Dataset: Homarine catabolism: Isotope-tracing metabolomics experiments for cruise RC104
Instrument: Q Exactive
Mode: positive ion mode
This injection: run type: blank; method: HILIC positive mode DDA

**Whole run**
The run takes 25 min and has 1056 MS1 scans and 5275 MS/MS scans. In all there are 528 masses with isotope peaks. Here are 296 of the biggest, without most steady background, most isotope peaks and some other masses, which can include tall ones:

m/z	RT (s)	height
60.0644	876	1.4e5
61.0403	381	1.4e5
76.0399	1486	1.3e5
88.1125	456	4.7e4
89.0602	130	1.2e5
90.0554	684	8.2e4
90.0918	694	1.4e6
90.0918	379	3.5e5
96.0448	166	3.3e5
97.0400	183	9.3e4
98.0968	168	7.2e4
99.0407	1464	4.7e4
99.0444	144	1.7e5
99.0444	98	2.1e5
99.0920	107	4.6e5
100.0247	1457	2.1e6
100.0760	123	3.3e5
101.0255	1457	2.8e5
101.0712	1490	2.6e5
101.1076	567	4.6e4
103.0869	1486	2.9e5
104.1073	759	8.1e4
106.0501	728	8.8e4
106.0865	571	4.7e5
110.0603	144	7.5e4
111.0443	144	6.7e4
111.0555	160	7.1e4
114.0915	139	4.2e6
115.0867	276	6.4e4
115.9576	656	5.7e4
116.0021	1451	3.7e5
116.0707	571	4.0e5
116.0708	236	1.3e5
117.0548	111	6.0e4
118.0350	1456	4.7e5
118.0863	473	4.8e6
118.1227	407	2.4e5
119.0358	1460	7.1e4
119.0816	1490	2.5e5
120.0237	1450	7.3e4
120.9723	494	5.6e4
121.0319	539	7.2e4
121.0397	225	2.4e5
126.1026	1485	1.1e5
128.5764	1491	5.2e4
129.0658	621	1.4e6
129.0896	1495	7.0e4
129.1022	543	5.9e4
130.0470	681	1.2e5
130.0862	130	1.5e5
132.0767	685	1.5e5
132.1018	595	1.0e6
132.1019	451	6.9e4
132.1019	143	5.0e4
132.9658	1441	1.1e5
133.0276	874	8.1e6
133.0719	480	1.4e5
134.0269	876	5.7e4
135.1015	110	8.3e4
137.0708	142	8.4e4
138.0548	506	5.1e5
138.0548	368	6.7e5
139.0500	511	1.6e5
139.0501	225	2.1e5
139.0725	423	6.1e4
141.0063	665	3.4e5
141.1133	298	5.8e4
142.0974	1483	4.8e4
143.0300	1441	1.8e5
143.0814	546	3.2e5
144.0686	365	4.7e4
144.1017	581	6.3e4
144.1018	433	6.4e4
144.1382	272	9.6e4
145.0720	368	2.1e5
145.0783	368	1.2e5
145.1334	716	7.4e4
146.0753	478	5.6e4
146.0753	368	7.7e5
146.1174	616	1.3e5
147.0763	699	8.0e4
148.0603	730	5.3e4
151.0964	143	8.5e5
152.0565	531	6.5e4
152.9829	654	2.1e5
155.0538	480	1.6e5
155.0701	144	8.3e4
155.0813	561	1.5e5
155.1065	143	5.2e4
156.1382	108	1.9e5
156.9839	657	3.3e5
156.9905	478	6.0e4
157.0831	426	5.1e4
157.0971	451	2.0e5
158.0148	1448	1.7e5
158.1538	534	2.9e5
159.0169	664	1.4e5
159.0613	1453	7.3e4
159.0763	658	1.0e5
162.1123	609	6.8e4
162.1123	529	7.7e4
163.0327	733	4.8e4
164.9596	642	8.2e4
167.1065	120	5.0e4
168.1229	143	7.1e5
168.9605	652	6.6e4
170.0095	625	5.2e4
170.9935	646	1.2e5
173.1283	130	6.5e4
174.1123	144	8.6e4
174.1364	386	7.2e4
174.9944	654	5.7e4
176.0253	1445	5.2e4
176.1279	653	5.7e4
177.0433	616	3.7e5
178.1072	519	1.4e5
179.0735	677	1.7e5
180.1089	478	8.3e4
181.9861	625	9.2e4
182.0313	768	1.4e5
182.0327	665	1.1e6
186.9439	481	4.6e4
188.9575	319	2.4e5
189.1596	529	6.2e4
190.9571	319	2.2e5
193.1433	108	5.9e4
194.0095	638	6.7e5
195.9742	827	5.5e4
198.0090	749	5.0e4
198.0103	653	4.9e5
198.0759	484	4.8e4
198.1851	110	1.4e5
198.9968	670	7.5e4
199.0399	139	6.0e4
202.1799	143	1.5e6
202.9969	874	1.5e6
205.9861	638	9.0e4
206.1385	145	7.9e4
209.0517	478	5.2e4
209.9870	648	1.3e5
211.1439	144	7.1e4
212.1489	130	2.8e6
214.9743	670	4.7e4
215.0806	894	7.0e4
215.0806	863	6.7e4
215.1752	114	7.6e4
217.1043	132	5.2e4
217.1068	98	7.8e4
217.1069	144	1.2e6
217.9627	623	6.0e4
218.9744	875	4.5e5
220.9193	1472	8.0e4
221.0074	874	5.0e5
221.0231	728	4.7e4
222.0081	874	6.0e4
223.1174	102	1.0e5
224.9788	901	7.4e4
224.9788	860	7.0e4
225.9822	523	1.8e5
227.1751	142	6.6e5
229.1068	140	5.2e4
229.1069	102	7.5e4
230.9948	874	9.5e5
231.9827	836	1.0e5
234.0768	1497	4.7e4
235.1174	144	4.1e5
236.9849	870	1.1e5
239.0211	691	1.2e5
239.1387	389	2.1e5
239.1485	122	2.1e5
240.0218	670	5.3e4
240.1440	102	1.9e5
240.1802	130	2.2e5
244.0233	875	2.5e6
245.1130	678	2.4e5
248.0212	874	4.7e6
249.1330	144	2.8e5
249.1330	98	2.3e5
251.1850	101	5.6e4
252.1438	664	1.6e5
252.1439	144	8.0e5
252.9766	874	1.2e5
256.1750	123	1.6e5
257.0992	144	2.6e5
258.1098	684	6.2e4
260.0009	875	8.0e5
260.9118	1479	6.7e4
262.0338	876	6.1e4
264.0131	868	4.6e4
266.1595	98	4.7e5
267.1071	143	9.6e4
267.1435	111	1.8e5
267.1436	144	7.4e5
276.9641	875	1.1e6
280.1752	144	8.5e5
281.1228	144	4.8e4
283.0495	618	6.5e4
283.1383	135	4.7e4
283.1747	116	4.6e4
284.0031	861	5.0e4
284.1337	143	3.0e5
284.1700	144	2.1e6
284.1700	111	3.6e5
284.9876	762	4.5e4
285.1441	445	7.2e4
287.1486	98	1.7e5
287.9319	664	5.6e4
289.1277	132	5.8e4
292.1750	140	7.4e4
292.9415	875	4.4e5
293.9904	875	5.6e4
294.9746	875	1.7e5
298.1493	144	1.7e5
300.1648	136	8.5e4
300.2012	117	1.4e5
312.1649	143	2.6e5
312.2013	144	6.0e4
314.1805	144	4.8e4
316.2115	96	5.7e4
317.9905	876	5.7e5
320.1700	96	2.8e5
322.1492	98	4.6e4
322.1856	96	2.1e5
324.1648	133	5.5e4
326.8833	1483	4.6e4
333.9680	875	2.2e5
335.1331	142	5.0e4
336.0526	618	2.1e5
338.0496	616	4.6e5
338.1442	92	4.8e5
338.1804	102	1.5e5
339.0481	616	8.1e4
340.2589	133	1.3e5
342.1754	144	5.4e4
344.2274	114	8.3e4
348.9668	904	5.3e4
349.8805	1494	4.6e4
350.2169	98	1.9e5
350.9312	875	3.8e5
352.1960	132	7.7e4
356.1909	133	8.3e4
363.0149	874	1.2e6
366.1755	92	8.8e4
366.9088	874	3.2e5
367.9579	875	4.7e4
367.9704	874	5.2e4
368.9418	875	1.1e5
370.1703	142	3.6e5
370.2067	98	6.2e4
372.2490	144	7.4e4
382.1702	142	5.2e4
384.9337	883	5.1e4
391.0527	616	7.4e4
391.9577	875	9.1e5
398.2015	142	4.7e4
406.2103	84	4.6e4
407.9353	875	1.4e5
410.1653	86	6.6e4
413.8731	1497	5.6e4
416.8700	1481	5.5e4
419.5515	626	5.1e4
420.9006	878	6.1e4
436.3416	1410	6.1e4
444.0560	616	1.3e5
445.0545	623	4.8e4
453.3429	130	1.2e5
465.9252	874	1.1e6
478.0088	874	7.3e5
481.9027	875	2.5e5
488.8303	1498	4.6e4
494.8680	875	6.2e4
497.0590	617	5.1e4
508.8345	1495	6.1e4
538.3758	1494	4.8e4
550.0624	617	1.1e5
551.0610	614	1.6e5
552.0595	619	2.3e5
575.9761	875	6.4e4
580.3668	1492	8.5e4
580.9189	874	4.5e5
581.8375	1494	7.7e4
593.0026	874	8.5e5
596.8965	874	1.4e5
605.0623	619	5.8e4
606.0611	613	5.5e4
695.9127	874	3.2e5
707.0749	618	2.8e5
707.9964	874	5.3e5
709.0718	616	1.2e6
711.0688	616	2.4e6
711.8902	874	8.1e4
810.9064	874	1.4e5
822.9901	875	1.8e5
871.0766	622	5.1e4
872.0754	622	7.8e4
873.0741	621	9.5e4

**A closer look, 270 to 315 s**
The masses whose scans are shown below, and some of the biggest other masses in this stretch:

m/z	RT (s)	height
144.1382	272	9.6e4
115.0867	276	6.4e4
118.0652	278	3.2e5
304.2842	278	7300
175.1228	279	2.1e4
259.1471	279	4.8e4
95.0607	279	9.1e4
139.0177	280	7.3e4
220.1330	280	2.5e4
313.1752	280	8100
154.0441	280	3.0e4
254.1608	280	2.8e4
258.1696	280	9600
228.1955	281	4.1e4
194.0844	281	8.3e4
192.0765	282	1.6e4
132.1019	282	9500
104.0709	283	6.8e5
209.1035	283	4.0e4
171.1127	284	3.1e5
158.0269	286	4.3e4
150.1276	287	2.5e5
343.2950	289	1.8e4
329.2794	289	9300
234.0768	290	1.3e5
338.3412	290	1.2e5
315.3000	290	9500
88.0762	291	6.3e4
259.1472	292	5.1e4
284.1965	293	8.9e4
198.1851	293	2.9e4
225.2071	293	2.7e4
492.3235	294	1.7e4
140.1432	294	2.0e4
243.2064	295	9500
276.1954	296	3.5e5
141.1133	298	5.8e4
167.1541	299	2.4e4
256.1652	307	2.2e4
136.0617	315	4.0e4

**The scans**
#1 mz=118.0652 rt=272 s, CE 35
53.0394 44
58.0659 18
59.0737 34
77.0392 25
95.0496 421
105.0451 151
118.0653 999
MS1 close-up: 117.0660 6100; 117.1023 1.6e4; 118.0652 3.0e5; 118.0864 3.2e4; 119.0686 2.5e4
Ion formula probably C8H8N+.

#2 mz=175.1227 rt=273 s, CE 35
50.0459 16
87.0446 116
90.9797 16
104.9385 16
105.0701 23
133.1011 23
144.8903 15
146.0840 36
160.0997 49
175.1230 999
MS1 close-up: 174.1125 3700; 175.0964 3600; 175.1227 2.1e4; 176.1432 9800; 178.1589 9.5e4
Ion formula probably C11H15N2+.

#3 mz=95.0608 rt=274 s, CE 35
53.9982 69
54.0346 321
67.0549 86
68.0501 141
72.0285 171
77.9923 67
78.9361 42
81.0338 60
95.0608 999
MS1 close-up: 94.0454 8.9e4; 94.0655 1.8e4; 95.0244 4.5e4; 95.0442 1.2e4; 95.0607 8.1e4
Neutral losses: HCN to 68.0501. Fragments with one fitting formula: 68.0501 C4H6N+, 67.0549 C5H7+.

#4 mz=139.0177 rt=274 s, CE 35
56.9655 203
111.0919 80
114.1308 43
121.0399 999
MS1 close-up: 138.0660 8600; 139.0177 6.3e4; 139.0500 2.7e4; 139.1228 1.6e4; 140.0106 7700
Reads as calcium adduct ion (CaC4H7N2O+). A better scan would help confirm this.

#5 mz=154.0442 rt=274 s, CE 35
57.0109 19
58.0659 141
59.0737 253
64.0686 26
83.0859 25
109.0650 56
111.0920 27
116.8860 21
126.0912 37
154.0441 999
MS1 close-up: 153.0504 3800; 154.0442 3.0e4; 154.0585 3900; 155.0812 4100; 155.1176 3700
Fragments with one fitting formula: 109.0650 C7H9O+.

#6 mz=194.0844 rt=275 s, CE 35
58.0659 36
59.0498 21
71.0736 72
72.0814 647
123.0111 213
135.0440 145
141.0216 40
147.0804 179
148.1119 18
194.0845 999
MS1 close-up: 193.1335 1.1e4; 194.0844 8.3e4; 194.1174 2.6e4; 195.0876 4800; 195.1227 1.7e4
Ion formula probably C7H16NO3S+.
Assigned peaks:
58.0659 C3H8N+ (loss of C4H8O3S)
72.0814 C4H10N+ (loss of C3H6O3S)
123.0111 C3H7O3S+ (loss of C4H9N)
194.0845 precursor

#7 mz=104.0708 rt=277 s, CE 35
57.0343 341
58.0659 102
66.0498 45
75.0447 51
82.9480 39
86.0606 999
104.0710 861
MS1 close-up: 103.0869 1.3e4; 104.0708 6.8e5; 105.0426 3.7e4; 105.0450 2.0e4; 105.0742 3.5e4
Likely 3-aminoisobutanoic acid, CC(CN)C(=O)O (C4H9NO2, [M+H]+).
Candidates for C4H9NO2 [M+H]+, with the chance of each:
3-aminoisobutanoic acid, CC(CN)C(=O)O (0.80)
not listed (0.20)
Assigned peaks:
57.0343 C3H5O+ (loss of CH5NO)
58.0659 C3H8N+ (loss of CH2O2)
75.0447 C3H7O2+ (loss of CH3N)
86.0606 C4H8NO+ (loss of H2O)
104.0710 precursor

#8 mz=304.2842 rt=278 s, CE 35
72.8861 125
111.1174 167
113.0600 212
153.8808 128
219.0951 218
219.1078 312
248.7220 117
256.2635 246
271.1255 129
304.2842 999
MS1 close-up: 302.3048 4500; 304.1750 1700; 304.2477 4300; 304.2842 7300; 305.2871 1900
Ion formula probably C17H38NO3+. The call may need more than this one scan.

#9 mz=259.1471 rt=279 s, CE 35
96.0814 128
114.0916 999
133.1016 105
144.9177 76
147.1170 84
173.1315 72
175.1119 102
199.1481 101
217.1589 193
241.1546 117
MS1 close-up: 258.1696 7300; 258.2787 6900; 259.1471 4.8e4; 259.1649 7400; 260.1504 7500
Tentative formulas, best first: C12H23N2O2S+ 0.77. Assuming C12H23N2O2S+: assigned product ions: 175.1119 C12H15O+, 147.1170 C11H15+, 133.1016 C10H13+, 114.0916 C6H12NO+, 96.0814 C6H10N+.

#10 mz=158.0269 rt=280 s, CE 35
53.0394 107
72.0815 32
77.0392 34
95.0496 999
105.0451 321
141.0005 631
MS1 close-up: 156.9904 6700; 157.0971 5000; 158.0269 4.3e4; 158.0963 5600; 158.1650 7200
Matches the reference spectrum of Benzenesulfonamide. Formula C6H7NO2S, ion [M+H]+, structure N=S(=O)(O)c1ccccc1.
Assigned peaks:
53.0394 C4H5+ (loss of C2H3NO2S)
77.0392 C6H5+ phenyl
95.0496 C6H7O+ (loss of HNOS)
141.0005 C6H5O2S+ (loss of NH3)

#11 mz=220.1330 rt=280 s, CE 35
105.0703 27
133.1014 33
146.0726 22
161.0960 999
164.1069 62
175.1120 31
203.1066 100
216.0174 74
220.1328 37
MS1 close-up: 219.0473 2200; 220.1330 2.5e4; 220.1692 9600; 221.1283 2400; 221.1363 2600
The ion is C13H18NO2+.
Assigned peaks:
161.0960 C11H13O+ (loss of C2H5NO)
164.1069 C10H14NO+ (loss of C3H4O)
203.1066 C13H15O2+ (loss of NH3)
220.1328 precursor

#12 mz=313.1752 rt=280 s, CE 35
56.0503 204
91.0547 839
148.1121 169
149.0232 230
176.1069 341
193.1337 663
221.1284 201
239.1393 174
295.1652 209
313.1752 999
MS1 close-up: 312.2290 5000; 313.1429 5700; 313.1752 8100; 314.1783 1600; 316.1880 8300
Ion formula probably C15H25N2O5+.
Assigned peaks:
56.0503 C3H6N+
91.0547 C7H7+
148.1121 C10H14N+ (loss of C5H11NO5)
149.0232 C8H5O3+
176.1069 C11H14NO+ (loss of C4H11NO4)
193.1337 C11H17N2O+ (loss of C4H8O4)
221.1284 C12H17N2O2+ (loss of C3H8O3)
239.1393 C12H19N2O3+ (loss of C3H6O2)
295.1652 C15H23N2O4+ (loss of H2O)
313.1752 precursor

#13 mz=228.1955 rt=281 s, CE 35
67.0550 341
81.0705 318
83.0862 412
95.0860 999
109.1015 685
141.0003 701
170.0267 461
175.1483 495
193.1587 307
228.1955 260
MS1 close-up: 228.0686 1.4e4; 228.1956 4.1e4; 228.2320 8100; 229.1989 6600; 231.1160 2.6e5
The ion is C13H26NO2+.
Assigned peaks:
67.0550 C5H7+ (loss of C8H19NO2)
81.0705 C6H9+ (loss of C7H17NO2)
83.0862 C6H11+ (loss of C7H15NO2)
95.0860 C7H11+ (loss of C6H15NO2)
109.1015 C8H13+ (loss of C5H13NO2)
175.1483 C13H19+ (loss of 2 H2O + NH3)
193.1587 C13H21O+ (loss of H2O + NH3)
228.1955 precursor

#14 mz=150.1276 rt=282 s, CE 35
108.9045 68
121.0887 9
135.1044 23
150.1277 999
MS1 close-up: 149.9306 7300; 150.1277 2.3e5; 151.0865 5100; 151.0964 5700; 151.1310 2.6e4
The ion is C10H16N+.

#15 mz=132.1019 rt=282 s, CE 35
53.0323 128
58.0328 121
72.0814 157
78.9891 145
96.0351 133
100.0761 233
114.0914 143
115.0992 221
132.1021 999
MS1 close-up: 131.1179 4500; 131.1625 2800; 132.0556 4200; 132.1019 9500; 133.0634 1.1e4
The ion is C6H14NO2+.
Assigned peaks:
72.0814 C4H10N+ (loss of C2H4O2)
100.0761 C5H10NO+ (loss of CH4O)
114.0914 C6H12NO+ (loss of H2O)
132.1021 precursor

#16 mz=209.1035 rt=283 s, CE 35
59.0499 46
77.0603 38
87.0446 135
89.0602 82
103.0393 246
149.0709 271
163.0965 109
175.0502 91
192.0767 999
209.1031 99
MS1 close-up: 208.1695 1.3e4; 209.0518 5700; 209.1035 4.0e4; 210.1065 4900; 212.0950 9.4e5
The ion is C9H13N4O2+.
Assigned peaks:
59.0499 C3H7O+ (loss of C6H6N4O)
87.0446 C4H7O2+ (loss of C5H6N4)
149.0709 C8H9N2O+ (loss of CH4N2O)
192.0767 C9H10N3O2+ (loss of NH3)
209.1031 precursor

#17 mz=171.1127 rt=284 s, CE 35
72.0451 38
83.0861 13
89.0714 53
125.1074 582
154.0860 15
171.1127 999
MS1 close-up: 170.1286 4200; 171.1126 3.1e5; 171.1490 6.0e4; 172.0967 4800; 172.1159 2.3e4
Ion C8H15N2O2+, likely [M+H]+ of C8H14N2O2; structure open. Class: Carboxylic acids and derivatives.
Assigned peaks:
72.0451 C3H6NO+ (loss of C5H9NO)
89.0714 C3H9N2O+ (loss of C5H6O)
125.1074 C7H13N2+ (loss of CH2O2)
171.1127 precursor

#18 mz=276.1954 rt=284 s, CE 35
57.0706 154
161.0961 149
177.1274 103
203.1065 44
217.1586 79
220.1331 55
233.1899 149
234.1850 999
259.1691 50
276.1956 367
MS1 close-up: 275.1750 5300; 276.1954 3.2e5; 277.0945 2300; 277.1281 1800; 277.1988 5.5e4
The ion is C17H26NO2+.
Candidates for C17H25NO2 [M+H]+, with the chance of each:
CC(C)(C)c1cc(C2CC(=O)N2)cc(C(C)(C)C)c1O (in silico) (0.10)
3-(3,5-ditert-butyl-2-hydroxyphenyl)prop-2-enamide, CC(C)(C)c1cc(C=CC(N)=O)c(O)c(C(C)(C)C)c1 (0.03)
not listed (0.87)
Assigned peaks:
57.0706 C4H9+
161.0961 C11H13O+ (loss of C6H13NO)
177.1274 C12H17O+ (loss of C5H9NO)
203.1065 C13H15O2+ (loss of C4H11N)
217.1586 C15H21O+ (loss of C2H5NO)
220.1331 C13H18NO2+ (loss of C4H8)
233.1899 C16H25O+ (loss of HNCO)
234.1850 C15H24NO+ (loss of C2H2O)
259.1691 C17H23O2+ (loss of NH3)
276.1956 precursor

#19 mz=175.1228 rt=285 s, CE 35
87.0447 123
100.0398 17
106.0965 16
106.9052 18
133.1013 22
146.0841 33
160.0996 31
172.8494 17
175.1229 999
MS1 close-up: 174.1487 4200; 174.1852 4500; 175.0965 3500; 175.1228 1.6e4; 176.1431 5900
The ion is C11H15N2+. A better scan would help confirm this.

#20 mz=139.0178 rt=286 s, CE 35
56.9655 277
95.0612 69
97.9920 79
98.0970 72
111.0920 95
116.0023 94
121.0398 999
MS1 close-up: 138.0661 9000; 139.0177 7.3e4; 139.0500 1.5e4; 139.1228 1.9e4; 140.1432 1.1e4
Reads as calcium adduct ion (CaC4H7N2O+). A better scan would help confirm this.

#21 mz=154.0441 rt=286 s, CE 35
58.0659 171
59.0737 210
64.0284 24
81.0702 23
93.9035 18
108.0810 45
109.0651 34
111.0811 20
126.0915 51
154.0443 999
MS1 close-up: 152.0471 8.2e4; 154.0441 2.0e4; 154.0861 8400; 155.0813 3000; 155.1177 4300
Fragments with one fitting formula: 109.0651 C7H9O+, 81.0702 C6H9+.

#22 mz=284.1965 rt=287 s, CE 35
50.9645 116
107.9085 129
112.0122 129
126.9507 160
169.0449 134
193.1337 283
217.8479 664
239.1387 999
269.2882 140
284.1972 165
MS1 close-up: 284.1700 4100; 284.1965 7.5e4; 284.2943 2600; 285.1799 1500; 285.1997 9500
The ion is C14H26N3O3+. A better scan would help confirm this.

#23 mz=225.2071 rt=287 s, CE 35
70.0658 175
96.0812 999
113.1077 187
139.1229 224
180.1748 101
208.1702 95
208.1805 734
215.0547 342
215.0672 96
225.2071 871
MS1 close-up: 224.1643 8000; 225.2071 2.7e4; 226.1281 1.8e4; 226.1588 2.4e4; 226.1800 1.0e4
Ion C12H25N4+, likely [M+H]+ of C12H24N4; structure open.
Candidates for C12H24N4 [M+H]+, with the chance of each:
CC1CC2NC(C)NC3NC(C)CC(N1)C23 (0.14)
5,12-dimethyl-1,4,8,11-tetrazacyclotetradeca-4,11-diene, CC1=NCCNCCC(C)=NCCNCC1 (0.10)
CC1CC2NC(C)CC3NC(C)CC(N1)N32 (0.04)
not listed (0.72)
Assigned peaks:
70.0658 C4H8N+ (loss of C8H17N3)
96.0812 C6H10N+ (loss of C6H15N3)
113.1077 C6H13N2+ (loss of C6H12N2)
139.1229 C8H15N2+ (loss of C4H10N2)
208.1805 C12H22N3+ (loss of NH3)
225.2071 precursor

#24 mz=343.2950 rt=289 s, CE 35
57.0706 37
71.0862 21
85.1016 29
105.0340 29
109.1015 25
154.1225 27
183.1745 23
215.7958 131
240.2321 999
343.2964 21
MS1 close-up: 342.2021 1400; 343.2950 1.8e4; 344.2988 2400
Lauramidopropyl betaine, C19H39N2O3, [M]+, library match (level 2). SMILES CCCCCCCCCCCC(=O)NCCC[N+](C)(C)CC(=O)O Branching and double-bond position are not determined by this spectrum. Belongs to Organic acids and derivatives / Carboxylic acids and derivatives.
Assigned peaks:
57.0706 C4H9+
71.0862 C5H11+
85.1016 C6H13+
109.1015 C8H13+
240.2321 C15H30NO+ (loss of C4H9NO2)
343.2964 precursor

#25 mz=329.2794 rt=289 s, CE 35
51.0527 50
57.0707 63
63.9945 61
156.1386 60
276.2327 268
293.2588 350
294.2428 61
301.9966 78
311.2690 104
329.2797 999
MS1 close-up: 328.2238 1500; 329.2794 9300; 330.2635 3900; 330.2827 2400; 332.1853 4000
The ion is C18H37N2O3+.
Assigned peaks:
57.0707 C4H9+
63.9945 C4O+•
156.1386 C9H18NO+ (loss of C9H19NO2)
276.2327 C18H30NO+ (loss of 2 H2O + NH3)
293.2588 C18H33N2O+ (loss of 2 H2O)
294.2428 C18H32NO2+ (loss of H2O + NH3)
329.2797 precursor

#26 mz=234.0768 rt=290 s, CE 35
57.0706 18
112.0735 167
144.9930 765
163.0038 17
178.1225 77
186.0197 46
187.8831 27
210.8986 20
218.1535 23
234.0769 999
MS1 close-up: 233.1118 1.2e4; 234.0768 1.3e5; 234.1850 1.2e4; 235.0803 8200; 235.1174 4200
[M+Na]+ of C7H17NO4S; best candidate, uncertain: C[N+](C)(CCO)CCCS(=O)(=O)[O-]. Class: Organic sulfonic acids and derivatives.
Candidates for C7H17NO4S [M+Na]+, with the chance of each:
C[N+](C)(CCO)CCCS(=O)(=O)[O-] (0.54)
not listed (0.46)
Assigned peaks:
112.0735 C4H11NNaO+ (loss of C3H6O3S)
144.9930 C3H6NaO3S+ (loss of C4H11NO)
234.0769 precursor

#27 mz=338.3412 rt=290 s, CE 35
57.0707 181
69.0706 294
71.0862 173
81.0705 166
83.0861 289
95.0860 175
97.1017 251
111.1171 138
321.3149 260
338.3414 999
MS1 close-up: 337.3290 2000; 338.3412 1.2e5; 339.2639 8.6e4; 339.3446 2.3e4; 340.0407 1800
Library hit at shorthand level: FA 22:1 amide | C22H43NO | [M+H]+. Belongs to fatty acid amide.
Assigned peaks:
57.0707 C4H9+
69.0706 C5H9+
71.0862 C5H11+
81.0705 C6H9+
83.0861 C6H11+
95.0860 C7H11+
97.1017 C7H13+
111.1171 C8H15+
321.3149 C22H41O+ (loss of NH3)
338.3414 precursor

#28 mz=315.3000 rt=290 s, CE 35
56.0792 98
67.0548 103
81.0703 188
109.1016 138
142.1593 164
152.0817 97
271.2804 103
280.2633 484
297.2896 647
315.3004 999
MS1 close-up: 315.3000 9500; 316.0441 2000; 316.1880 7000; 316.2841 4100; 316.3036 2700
Ion C18H39N2O2+, likely [M+H]+ of C18H38N2O2; structure open.
Assigned peaks:
67.0548 C5H7+
81.0703 C6H9+
109.1016 C8H13+
142.1593 C9H20N+ (loss of C9H19NO2)
280.2633 C18H34NO+ (loss of H2O + NH3)
315.3004 precursor

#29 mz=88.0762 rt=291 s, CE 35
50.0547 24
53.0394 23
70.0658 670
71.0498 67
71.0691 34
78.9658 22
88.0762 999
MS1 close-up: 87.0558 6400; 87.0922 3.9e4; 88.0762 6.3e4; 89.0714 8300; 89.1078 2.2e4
Neutral losses: H2O to 70.0658. Fragments with one fitting formula: 71.0498 C4H7O+, 70.0658 C4H8N+. Often a marker: 70.0658 (proline immonium); isomers are possible.

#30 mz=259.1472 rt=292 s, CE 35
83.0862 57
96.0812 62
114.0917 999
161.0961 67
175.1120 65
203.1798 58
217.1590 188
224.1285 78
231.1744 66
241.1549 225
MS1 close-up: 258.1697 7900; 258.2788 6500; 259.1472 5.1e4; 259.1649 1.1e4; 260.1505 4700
Tentative formulas, best first: C12H23N2O2S+ 0.39. Fragments with one fitting formula: 114.0917 C6H12NO+, 96.0812 C6H10N+, 83.0862 C6H11+.

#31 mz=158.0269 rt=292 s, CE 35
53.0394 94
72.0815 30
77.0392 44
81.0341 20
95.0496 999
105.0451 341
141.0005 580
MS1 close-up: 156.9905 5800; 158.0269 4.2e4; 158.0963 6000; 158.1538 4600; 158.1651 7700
[M+H]+ of Benzenesulfonamide (C6H7NO2S); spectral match. c1ccccc1S(=N)(=O)O.
Assigned peaks:
53.0394 C4H5+ (loss of C2H3NO2S)
77.0392 C6H5+ phenyl
81.0341 C5H5O+ (loss of CH3NOS)
95.0496 C6H7O+ (loss of HNOS)
141.0005 C6H5O2S+ (loss of NH3)

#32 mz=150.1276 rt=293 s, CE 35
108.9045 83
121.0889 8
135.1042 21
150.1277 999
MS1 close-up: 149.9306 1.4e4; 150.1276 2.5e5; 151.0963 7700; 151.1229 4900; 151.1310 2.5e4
The ion is C10H16N+.

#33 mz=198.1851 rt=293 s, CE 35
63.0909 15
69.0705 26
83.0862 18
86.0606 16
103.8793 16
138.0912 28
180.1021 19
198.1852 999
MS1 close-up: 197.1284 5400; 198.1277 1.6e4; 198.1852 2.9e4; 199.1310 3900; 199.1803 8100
Ion formula probably C12H24NO+.

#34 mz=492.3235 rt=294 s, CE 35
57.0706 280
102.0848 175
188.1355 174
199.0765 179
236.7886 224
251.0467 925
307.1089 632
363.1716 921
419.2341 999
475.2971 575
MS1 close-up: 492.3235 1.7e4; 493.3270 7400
Ion C28H47NO4P+, likely [M+NH4]+ of C28H43O4P; structure open.

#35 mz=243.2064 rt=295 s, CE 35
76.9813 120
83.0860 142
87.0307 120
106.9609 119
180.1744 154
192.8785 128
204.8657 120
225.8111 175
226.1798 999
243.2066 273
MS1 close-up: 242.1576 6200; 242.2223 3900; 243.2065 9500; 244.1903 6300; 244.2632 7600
Ion formula probably C13H27N2O2+.
Assigned peaks:
83.0860 C6H11+ (loss of C7H16N2O2)
180.1744 C12H22N+ (loss of CH5NO2)
226.1798 C13H24NO2+ (loss of NH3)
243.2066 precursor

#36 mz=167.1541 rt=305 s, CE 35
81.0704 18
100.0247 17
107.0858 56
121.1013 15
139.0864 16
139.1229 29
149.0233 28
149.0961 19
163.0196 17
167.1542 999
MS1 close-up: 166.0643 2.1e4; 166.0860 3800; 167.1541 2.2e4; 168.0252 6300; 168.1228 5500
The ion is C10H19N2+.
Assigned peaks:
81.0704 C6H9+ (loss of C4H10N2)
107.0858 C8H11+ (loss of C2H8N2)
121.1013 C9H13+ (loss of CH6N2)
139.1229 C8H15N2+ (loss of C2H4)
167.1542 precursor

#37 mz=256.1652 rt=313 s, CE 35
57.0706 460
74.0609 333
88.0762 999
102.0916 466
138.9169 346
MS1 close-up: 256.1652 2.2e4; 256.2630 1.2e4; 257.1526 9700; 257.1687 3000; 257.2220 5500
The ion is C12H22N3O3+. Another ion of the same compound would help confirm this.
Assigned peaks:
57.0706 C4H9+ (loss of C8H13N3O3)
74.0609 C3H8NO+ (loss of C9H14N2O2)
88.0762 C4H10NO+ (loss of C8H12N2O2)
102.0916 C5H12NO+ (loss of C7H10N2O2)

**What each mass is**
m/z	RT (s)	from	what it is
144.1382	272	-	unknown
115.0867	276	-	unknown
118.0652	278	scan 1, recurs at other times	tentatively C8H8N+ (perhaps background, or a peak's tail)
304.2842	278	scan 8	tentatively C17H38NO3+
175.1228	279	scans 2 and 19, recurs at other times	tentatively C11H15N2+ (perhaps background, or a peak's tail)
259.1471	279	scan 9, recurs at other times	unknown (perhaps background, or a peak's tail)
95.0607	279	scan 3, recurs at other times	unknown (perhaps background, or a peak's tail)
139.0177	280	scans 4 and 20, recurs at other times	probably a calcium adduct ion (perhaps background, or a peak's tail)
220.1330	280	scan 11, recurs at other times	C13H18NO2+ (perhaps background, or a peak's tail)
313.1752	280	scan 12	tentatively C15H25N2O5+
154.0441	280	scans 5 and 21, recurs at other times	unknown (perhaps background, or a peak's tail)
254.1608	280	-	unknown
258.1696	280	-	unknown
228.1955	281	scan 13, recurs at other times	C13H26NO2+ (perhaps background, or a peak's tail)
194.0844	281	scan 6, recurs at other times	tentatively C7H16NO3S+ (perhaps background, or a peak's tail)
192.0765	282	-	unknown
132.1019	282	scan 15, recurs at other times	C6H14NO2+ (perhaps background, or a peak's tail)
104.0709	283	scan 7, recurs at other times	likely 3-aminoisobutanoic acid, C4H9NO2 [M+H]+ (perhaps background, or a peak's tail)
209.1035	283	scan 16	C9H13N4O2+
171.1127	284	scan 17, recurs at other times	probably C8H14N2O2 [M+H]+ (perhaps background, or a peak's tail)
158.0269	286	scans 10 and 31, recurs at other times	putatively Benzenesulfonamide, C6H7NO2S [M+H]+ (perhaps background, or a peak's tail)
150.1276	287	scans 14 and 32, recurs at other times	probably C10H16N+ (perhaps background, or a peak's tail)
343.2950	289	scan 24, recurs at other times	putatively Lauramidopropyl betaine or an isomer, C19H39N2O3 [M]+, usually a lab contaminant (perhaps background, or a peak's tail)
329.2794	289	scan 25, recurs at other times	C18H37N2O3+ (perhaps background, or a peak's tail)
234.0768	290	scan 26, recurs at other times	tentatively C[N+](C)(CCO)CCCS(=O)(=O)[O-], C7H17NO4S [M+Na]+, usually a lab contaminant (perhaps background, or a peak's tail)
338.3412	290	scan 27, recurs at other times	putatively FA 22:1 amide, C22H43NO [M+H]+, usually a lab contaminant (perhaps background, or a peak's tail)
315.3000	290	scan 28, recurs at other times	probably C18H38N2O2 [M+H]+ (perhaps background, or a peak's tail)
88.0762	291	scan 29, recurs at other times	unknown (perhaps background, or a peak's tail)
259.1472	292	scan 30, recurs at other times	unknown (perhaps background, or a peak's tail)
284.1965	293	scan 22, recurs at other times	probably C14H26N3O3+ (perhaps background, or a peak's tail)
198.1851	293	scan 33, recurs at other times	tentatively C12H24NO+ (perhaps background, or a peak's tail)
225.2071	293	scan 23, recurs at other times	probably C12H24N4 [M+H]+ (perhaps background, or a peak's tail)
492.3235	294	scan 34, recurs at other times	probably C28H43O4P [M+NH4]+ (perhaps background, or a peak's tail)
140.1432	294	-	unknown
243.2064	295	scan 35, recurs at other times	tentatively C13H27N2O2+ (perhaps background, or a peak's tail)
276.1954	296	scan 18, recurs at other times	C17H26NO2+ (perhaps background, or a peak's tail)
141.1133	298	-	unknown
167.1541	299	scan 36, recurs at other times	C10H19N2+ (perhaps background, or a peak's tail)
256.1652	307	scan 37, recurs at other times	probably C12H22N3O3+ (perhaps background, or a peak's tail)
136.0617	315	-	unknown